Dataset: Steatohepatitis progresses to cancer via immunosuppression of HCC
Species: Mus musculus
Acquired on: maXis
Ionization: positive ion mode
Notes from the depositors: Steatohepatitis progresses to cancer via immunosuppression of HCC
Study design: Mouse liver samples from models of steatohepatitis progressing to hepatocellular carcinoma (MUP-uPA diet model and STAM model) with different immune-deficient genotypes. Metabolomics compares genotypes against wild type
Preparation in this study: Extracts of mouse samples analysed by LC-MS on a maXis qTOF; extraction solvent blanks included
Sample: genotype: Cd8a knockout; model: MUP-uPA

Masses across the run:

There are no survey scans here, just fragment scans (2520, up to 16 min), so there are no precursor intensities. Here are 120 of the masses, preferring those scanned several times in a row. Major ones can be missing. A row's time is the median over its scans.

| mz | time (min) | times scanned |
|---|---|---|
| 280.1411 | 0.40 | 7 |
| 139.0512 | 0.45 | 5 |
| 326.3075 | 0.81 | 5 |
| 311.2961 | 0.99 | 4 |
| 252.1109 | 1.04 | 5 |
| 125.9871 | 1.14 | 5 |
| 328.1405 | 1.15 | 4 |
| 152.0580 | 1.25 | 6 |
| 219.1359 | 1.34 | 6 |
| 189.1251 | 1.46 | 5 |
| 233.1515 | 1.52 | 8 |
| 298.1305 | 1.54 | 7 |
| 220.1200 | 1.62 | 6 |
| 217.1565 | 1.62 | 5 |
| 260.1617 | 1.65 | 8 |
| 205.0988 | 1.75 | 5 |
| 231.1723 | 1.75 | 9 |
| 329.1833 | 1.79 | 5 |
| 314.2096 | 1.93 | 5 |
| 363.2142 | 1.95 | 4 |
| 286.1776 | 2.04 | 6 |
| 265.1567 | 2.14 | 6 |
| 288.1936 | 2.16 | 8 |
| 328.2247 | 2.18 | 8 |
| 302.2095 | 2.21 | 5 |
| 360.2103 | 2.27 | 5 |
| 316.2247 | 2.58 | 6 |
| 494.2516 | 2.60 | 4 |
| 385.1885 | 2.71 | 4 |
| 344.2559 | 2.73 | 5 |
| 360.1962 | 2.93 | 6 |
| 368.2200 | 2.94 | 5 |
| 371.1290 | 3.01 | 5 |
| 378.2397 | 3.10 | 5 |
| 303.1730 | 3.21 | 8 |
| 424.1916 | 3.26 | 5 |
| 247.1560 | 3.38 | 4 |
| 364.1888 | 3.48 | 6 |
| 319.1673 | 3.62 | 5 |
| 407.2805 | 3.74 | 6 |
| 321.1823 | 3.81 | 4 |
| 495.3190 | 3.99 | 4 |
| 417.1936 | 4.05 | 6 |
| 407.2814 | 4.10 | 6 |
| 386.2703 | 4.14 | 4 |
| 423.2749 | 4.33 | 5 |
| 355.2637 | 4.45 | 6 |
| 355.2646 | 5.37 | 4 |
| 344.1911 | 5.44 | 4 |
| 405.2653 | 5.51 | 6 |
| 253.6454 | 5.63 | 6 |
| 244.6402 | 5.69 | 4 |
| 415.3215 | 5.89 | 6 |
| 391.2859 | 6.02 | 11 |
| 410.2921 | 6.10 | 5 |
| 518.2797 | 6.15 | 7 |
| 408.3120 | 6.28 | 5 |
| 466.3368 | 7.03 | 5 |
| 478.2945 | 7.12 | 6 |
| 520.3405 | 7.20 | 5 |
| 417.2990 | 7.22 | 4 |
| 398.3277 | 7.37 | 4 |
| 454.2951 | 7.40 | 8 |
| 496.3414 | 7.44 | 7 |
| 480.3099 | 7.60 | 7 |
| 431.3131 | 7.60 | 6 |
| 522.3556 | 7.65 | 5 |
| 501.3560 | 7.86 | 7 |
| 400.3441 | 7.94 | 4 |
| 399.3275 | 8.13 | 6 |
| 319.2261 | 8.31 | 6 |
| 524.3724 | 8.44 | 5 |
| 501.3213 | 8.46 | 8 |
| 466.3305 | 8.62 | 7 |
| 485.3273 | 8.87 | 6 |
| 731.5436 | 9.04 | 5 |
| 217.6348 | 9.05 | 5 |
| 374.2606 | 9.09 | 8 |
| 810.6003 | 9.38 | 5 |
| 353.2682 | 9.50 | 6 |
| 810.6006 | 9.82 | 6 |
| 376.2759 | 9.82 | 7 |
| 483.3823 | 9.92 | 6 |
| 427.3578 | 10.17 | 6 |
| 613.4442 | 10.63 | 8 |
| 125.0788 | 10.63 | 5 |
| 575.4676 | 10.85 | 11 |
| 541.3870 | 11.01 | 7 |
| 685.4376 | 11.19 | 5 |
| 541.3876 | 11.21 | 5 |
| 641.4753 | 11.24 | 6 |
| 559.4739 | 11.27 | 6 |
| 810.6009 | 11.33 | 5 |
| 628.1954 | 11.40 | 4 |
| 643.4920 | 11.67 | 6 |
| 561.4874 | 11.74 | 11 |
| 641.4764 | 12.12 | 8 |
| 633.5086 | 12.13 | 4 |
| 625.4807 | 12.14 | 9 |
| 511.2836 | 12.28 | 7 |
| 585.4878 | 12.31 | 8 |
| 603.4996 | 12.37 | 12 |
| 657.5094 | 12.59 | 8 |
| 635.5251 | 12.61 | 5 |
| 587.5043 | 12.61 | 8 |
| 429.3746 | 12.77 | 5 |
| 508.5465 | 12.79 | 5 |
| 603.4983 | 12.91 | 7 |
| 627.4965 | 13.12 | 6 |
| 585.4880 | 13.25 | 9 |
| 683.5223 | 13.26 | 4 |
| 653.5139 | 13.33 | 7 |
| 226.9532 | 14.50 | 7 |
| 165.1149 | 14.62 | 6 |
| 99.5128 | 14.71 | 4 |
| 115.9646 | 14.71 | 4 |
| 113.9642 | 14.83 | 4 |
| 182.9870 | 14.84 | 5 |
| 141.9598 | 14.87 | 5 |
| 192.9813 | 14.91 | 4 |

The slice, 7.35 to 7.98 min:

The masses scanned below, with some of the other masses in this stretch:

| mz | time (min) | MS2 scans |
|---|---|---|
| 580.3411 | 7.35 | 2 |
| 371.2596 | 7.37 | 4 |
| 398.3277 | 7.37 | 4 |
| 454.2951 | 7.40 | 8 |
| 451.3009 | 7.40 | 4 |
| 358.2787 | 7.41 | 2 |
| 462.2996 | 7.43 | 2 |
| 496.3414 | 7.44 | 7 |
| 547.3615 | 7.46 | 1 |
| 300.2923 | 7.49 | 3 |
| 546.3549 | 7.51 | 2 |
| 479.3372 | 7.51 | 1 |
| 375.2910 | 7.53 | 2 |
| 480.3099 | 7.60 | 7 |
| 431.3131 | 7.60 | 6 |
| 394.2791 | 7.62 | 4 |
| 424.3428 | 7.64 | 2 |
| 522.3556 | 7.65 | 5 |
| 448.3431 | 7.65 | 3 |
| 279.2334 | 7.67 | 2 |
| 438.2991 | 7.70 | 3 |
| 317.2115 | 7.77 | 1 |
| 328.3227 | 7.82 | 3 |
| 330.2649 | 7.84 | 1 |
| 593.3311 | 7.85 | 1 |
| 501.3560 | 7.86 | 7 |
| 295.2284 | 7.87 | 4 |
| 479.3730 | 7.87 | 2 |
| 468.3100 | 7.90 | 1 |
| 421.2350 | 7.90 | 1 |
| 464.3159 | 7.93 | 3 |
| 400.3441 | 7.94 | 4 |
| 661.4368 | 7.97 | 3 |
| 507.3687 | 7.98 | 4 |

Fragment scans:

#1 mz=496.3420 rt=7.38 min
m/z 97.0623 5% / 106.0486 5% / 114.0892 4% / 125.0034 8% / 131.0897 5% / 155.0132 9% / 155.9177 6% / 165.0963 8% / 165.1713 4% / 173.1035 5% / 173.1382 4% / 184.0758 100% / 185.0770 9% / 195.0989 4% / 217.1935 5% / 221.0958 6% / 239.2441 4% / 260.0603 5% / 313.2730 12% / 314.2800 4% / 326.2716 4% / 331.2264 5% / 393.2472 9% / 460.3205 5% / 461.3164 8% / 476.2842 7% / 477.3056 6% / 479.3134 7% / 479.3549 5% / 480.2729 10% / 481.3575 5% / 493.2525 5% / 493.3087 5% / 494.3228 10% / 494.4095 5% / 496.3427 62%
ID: The ion is C24H51NO7P+. (p = 0.98).
Annotated peaks:
- 106.0486: C3H8NO3+
- 217.1935: C16H25+
- 313.2730: C19H37O3+ (loss of C5H14NO4P)
- 326.2716: C19H36NO3+
- 331.2264: C21H31O3+
- 460.3205: C24H47NO5P+ (loss of 2 H2O)
- 479.3134: C24H48O7P+ (loss of NH3)
- 496.3427: C24H51NO7P+ (precursor)

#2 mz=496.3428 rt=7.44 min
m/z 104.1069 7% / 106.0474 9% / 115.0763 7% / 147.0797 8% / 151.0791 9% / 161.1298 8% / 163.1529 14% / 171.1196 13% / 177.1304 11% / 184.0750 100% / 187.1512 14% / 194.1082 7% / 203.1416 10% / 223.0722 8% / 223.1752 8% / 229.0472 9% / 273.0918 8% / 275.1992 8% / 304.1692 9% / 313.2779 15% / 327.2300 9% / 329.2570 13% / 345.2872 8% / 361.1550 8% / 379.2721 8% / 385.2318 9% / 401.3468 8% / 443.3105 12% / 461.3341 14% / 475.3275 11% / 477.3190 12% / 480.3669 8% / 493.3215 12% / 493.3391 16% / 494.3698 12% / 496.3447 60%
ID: [M+H]+ of LPC 16:0, C24H50NO7P (rule-based lipid annotation).
Annotated peaks:
- 104.1069: C5H14NO+
- 115.0763: C6H11O2+
- 147.0797: C10H11O+
- 171.1196: C13H15+
- 203.1416: C14H19O+
- 223.0722: C8H16O5P+
- 229.0472: C6H14O7P+
- 327.2300: C15H36O5P+ (loss of C9H15NO2)
- 443.3105: C21H48O7P+ (loss of C3H3N)
- 496.3447: C24H51NO7P+ (precursor)

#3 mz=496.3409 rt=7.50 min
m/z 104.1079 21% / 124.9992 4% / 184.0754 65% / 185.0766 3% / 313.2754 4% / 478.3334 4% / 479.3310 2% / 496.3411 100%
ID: Fragments are those of a lysophosphatidylcholine. Mass fits LPC 16:0, C24H50NO7P, as [M+H]+.
Annotated peaks:
- 104.1079: C5H14NO+
- 124.9992: C2H6O4P+
- 313.2754: C19H37O3+ (loss of C5H14NO4P)
- 478.3334: C24H49NO6P+ (loss of H2O)
- 496.3411: C24H51NO7P+ (precursor)

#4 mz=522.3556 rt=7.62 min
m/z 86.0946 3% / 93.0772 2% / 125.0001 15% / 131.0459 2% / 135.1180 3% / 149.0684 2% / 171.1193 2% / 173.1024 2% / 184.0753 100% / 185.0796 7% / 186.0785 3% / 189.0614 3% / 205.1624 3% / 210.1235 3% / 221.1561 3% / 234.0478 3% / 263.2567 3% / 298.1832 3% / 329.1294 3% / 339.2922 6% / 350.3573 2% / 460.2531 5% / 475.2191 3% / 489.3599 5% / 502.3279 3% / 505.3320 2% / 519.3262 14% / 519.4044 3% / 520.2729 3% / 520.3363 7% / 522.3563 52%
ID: The ion is C26H53NO7P+. (p = 0.94).
Annotated peaks:
- 125.0001: C2H6O4P+
- 339.2922: C21H39O3+ (loss of C5H14NO4P)
- 522.3563: C26H53NO7P+ (precursor)

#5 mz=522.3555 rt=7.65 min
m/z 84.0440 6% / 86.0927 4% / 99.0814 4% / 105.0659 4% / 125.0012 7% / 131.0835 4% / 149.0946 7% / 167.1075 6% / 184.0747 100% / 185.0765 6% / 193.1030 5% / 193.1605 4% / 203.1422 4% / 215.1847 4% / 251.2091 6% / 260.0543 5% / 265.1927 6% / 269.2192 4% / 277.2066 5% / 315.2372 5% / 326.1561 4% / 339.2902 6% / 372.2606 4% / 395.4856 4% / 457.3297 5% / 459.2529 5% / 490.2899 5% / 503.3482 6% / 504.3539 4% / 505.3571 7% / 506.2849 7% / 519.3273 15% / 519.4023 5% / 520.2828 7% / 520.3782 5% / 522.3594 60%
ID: The ion is C26H53NO7P+. (p = 0.96). Likely class: Glycerophospholipids.
Annotated peaks:
- 84.0440: C4H6NO+
- 125.0012: C2H6O4P+
- 167.1075: C10H15O2+
- 193.1030: C15H13+
- 193.1605: C13H21O+
- 203.1422: C14H19O+
- 265.1927: C13H30O3P+
- 339.2902: C21H39O3+ (loss of C5H14NO4P)
- 457.3297: C22H50O7P+ (loss of C4H3N)
- 522.3594: C26H53NO7P+ (precursor)

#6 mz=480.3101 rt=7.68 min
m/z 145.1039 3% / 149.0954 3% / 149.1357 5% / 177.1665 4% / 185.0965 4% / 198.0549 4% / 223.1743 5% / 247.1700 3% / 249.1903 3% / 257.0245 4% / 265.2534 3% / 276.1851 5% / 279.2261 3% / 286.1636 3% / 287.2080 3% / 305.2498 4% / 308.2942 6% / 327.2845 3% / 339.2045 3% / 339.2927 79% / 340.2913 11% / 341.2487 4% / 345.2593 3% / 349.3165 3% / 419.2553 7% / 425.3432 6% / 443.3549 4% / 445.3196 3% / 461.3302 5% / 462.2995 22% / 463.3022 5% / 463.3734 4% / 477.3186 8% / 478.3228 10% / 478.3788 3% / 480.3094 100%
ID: LPE 18:1, C23H46NO7P, [M+H]+; lysophosphatidylethanolamine by its class-specific fragments.
Annotated peaks:
- 149.0954: C10H13O+
- 177.1665: C13H21+
- 265.2534: C18H33O+
- 305.2498: C20H33O2+
- 308.2942: C20H38NO+ (loss of C3H9O6P)
- 339.2927: C21H39O3+ (loss of C2H8NO4P)
- 341.2487: C16H38O5P+ (loss of C7H9NO2)
- 419.2553: C21H40O6P+ (loss of C2H7NO)
- 462.2995: C23H45NO6P+ (loss of H2O)
- 480.3094: C23H47NO7P+ (precursor)

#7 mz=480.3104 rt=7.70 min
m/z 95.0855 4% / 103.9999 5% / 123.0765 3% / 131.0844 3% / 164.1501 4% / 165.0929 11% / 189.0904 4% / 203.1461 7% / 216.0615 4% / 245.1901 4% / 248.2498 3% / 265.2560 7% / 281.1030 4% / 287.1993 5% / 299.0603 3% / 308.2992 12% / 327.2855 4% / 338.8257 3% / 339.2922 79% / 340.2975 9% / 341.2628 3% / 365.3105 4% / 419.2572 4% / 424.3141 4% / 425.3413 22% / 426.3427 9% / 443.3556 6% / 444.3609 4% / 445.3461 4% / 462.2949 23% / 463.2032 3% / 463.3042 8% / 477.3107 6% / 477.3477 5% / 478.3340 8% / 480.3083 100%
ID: Lipid: LPE 18:1 (C23H46NO7P, [M+H]+).
Annotated peaks:
- 95.0855: C7H11+
- 103.9999: C2H2NO4+
- 165.0929: C10H13O2+
- 189.0904: C12H13O2+
- 203.1461: C14H19O+
- 216.0615: C5H15NO6P+
- 245.1901: C17H25O+
- 265.2560: C18H33O+
- 308.2992: C20H38NO+ (loss of C3H9O6P)
- 339.2922: C21H39O3+ (loss of C2H8NO4P)
- 419.2572: C21H40O6P+ (loss of C2H7NO)
- 462.2949: C23H45NO6P+ (loss of H2O)
- 480.3083: C23H47NO7P+ (precursor)

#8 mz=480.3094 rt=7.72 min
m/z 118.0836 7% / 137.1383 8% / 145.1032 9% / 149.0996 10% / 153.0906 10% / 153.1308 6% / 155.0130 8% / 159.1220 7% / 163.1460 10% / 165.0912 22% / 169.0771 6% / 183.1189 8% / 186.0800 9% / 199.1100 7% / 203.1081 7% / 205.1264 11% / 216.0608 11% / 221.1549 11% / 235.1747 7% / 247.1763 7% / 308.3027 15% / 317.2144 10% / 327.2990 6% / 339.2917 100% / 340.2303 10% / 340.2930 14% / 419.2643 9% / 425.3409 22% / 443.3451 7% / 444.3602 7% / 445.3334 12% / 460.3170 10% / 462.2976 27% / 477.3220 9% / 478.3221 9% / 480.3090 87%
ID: Lipid: LPE 18:1 (C23H46NO7P, [M+H]+).
Annotated peaks:
- 145.1032: C11H13+
- 153.0906: C9H13O2+
- 165.0912: C10H13O2+
- 183.1189: C14H15+
- 199.1100: C7H20O4P+
- 203.1081: C13H15O2+
- 221.1549: C14H21O2+
- 317.2144: C20H29O3+
- 339.2917: C21H39O3+ (loss of C2H8NO4P)
- 462.2976: C23H45NO6P+ (loss of H2O)
- 480.3090: C23H47NO7P+ (precursor)

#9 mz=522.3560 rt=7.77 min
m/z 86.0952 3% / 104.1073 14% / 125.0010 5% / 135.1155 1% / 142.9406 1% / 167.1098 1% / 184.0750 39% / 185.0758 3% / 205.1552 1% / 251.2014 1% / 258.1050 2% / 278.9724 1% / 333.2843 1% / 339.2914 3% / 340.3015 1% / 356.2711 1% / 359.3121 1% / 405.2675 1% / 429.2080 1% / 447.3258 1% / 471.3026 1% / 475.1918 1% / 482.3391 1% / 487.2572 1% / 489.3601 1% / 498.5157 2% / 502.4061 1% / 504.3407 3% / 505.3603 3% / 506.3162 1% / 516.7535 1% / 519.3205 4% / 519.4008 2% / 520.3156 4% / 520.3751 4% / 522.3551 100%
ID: Fragments are those of a lysophosphatidylcholine. Mass fits LPC 18:1, C26H52NO7P, as [M+H]+.
Annotated peaks:
- 86.0952: C5H12N+
- 104.1073: C5H14NO+
- 125.0010: C2H6O4P+
- 339.2914: C21H39O3+ (loss of C5H14NO4P)
- 522.3551: C26H53NO7P+ (precursor)

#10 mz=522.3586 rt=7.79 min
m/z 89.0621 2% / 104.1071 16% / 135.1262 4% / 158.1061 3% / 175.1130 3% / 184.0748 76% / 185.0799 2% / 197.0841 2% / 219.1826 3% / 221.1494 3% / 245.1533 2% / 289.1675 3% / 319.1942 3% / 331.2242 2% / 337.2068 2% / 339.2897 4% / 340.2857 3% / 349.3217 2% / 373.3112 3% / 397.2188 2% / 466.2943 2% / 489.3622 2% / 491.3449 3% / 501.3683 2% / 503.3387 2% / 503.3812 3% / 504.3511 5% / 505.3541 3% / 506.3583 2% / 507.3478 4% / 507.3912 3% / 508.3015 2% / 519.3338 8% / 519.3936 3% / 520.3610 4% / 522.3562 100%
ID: Lipid: LPC 18:1 (C26H52NO7P, [M+H]+).
Annotated peaks:
- 104.1071: C5H14NO+
- 339.2897: C21H39O3+ (loss of C5H14NO4P)
- 340.2857: C20H38NO3+ (loss of C6H15O4P)
- 504.3511: C26H51NO6P+ (loss of H2O)
- 522.3562: C26H53NO7P+ (precursor)

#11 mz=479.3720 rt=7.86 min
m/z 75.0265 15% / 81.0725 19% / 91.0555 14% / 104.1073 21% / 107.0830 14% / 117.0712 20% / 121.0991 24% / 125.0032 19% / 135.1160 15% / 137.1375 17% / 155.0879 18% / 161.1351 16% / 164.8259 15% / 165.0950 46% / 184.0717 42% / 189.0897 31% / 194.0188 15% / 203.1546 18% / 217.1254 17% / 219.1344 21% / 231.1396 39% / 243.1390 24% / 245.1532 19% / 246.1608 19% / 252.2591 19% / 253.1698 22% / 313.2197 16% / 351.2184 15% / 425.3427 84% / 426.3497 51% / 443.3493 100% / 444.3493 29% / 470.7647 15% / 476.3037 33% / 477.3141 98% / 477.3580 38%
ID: Precursor loses 2 H2O to 443.3493, 3 H2O to 425.3427. By mass alone: 104.1073 C5H14NO+. Often a marker: 104.1073 (choline); isomers are possible.

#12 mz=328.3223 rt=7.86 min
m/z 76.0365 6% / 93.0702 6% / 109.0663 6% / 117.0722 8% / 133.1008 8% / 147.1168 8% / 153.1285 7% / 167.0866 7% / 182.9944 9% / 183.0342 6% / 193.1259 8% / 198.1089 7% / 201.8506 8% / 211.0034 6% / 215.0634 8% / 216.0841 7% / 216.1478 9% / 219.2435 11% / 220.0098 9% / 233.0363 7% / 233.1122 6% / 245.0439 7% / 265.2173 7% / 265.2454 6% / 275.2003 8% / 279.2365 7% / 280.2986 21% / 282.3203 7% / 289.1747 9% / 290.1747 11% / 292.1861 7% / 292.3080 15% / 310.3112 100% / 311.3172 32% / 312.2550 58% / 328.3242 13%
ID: The ion is C20H42NO2+.

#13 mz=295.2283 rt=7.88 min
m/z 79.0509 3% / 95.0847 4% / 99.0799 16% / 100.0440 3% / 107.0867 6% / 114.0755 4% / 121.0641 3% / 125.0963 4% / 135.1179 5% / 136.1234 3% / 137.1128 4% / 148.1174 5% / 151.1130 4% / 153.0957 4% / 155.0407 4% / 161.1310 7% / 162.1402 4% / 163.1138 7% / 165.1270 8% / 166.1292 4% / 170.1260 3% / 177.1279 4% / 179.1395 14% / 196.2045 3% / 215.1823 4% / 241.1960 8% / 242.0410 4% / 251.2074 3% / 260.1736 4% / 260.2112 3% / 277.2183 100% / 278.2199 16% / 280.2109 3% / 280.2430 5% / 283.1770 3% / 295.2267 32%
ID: Ion C18H31O3+, likely [M+H]+ of C18H30O3; structure open. (p = 0.95).
Annotated peaks:
- 95.0847: C7H11+
- 99.0799: C6H11O+ (loss of C12H20O2)
- 107.0867: C8H11+ (loss of C10H20O3)
- 125.0963: C8H13O+ (loss of C10H18O2)
- 135.1179: C10H15+ (loss of C8H16O3)
- 163.1138: C11H15O+ (loss of C7H16O2)
- 165.1270: C11H17O+ (loss of C7H14O2)
- 177.1279: C12H17O+ (loss of C6H14O2)
- 241.1960: C18H25+ (loss of 3 H2O)
- 277.2183: C18H29O2+ (loss of H2O)
- 295.2267: C18H31O3+ (precursor)

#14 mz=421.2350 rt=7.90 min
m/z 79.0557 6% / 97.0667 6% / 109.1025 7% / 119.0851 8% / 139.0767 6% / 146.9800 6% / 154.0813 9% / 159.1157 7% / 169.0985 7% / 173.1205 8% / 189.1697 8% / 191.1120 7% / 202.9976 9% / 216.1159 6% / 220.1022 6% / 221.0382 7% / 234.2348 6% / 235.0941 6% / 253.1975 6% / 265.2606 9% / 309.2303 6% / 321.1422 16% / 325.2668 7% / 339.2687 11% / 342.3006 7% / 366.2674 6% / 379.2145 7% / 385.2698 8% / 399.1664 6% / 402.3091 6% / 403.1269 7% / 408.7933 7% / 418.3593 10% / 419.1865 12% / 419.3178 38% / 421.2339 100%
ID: Ion formula probably C18H39NaO7P+. This scan alone may not settle the call.

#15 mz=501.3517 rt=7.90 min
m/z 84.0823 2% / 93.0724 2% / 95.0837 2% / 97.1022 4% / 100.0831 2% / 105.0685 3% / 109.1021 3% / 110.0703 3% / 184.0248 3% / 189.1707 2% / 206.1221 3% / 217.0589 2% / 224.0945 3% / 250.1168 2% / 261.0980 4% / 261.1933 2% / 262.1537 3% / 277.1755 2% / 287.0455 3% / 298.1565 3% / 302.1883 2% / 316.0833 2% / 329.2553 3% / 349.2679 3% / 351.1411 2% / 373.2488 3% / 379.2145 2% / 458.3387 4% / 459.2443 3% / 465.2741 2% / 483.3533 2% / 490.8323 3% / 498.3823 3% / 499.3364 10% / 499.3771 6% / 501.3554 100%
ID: By mass alone: 109.1021 C8H13+, 97.1022 C7H13+, 84.0823 C5H10N+. Often a marker: 84.0823 (lysine or pipecolate immonium); isomers are possible.

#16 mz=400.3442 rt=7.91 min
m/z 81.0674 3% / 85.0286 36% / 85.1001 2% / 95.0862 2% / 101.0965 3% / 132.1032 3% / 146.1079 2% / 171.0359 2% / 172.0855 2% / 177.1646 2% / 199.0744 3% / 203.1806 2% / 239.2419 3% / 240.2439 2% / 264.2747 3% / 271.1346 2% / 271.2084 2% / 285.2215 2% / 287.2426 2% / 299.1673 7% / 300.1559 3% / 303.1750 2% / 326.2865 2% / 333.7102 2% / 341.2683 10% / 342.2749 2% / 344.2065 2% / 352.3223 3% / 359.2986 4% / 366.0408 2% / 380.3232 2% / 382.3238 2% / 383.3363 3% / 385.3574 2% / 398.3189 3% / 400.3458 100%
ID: The ion is C23H46NO4+. (p = 0.98).
Annotated peaks:
- 85.0286: C4H5O2+
- 85.1001: C6H13+
- 95.0862: C7H11+
- 101.0965: C6H13O+
- 132.1032: C6H14NO2+
- 177.1646: C13H21+
- 203.1806: C15H23+
- 341.2683: C20H37O4+ (loss of C3H9N)
- 352.3223: C22H42NO2+ (loss of CH4O2)
- 400.3458: C23H46NO4+ (precursor)

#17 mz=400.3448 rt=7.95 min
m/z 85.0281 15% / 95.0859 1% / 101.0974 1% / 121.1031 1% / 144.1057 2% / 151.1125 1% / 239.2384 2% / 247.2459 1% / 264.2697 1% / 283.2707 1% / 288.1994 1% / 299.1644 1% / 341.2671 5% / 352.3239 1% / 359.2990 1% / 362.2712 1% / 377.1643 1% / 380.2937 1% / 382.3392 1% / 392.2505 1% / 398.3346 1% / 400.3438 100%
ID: The ion is C23H46NO4+. (p = 1.00). Likely class: Fatty Acyls.
Annotated peaks:
- 85.0281: C4H5O2+
- 95.0859: C7H11+
- 101.0974: C6H13O+
- 151.1125: C10H15O+
- 239.2384: C16H31O+ (loss of C7H15NO3)
- 264.2697: C18H34N+ (loss of C5H12O4)
- 341.2671: C20H37O4+ (loss of C3H9N)
- 352.3239: C22H42NO2+ (loss of CH4O2)
- 400.3438: C23H46NO4+ (precursor)

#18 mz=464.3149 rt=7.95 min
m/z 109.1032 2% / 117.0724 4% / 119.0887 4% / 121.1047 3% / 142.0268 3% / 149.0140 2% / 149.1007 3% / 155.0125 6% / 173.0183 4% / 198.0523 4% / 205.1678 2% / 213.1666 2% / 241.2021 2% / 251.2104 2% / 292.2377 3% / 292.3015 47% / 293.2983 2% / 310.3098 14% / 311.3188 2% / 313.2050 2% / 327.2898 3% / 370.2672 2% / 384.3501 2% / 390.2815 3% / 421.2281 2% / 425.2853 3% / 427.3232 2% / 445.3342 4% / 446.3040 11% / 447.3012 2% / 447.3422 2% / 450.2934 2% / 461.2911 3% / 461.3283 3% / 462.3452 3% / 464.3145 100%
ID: Ion C23H47NO6P+, likely [M+H]+ of C23H46NO6P; structure open. (p = 0.79).
Annotated peaks:
- 142.0268: C2H9NO4P+
- 198.0523: C5H13NO5P+
- 292.3015: C20H38N+ (loss of C3H9O6P)
- 310.3098: C20H40NO+ (loss of C3H7O5P)
- 327.2898: C20H39O3+ (loss of C3H8NO3P)
- 390.2815: C20H41NO4P+ (loss of C3H6O2)
- 446.3040: C23H45NO5P+ (loss of H2O)
- 464.3145: C23H47NO6P+ (precursor)

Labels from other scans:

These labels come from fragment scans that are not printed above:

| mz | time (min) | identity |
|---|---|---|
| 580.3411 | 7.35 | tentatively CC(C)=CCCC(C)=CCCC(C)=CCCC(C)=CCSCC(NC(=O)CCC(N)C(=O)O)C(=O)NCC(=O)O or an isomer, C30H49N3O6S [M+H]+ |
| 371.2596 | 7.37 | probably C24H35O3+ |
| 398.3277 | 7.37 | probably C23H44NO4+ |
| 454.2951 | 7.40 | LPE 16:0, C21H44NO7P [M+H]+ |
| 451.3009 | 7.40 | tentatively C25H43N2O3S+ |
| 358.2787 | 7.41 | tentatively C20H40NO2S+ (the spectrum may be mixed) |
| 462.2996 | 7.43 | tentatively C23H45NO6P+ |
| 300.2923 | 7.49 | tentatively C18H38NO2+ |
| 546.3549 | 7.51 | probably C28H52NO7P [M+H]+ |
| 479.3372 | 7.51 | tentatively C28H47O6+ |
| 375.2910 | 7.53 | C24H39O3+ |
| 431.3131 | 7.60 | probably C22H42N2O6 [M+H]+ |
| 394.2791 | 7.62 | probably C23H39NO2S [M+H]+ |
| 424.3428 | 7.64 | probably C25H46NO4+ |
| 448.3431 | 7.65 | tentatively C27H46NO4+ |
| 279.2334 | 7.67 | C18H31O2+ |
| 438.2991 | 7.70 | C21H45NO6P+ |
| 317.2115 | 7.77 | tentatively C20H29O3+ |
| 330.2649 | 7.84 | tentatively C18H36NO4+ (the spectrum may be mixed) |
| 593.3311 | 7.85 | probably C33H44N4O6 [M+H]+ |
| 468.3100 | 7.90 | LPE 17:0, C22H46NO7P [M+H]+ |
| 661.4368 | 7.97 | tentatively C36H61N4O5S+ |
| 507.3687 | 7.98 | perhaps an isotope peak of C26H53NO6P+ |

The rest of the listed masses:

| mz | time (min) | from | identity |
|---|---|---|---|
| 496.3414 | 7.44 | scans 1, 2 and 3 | LPC 16:0, C24H50NO7P [M+H]+ |
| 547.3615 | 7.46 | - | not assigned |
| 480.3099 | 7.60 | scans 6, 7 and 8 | LPE 18:1, C23H46NO7P [M+H]+ |
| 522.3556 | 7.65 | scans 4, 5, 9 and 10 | LPC 18:1, C26H52NO7P [M+H]+ |
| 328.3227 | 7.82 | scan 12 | probably C20H42NO2+ |
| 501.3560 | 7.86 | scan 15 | not assigned |
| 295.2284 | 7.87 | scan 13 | probably C18H30O3 [M+H]+ |
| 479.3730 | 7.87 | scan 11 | not assigned |
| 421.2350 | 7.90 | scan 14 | tentatively C18H39NaO7P+ |
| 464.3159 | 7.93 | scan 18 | probably C23H46NO6P [M+H]+ |
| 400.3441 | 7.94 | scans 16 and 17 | C23H46NO4+ |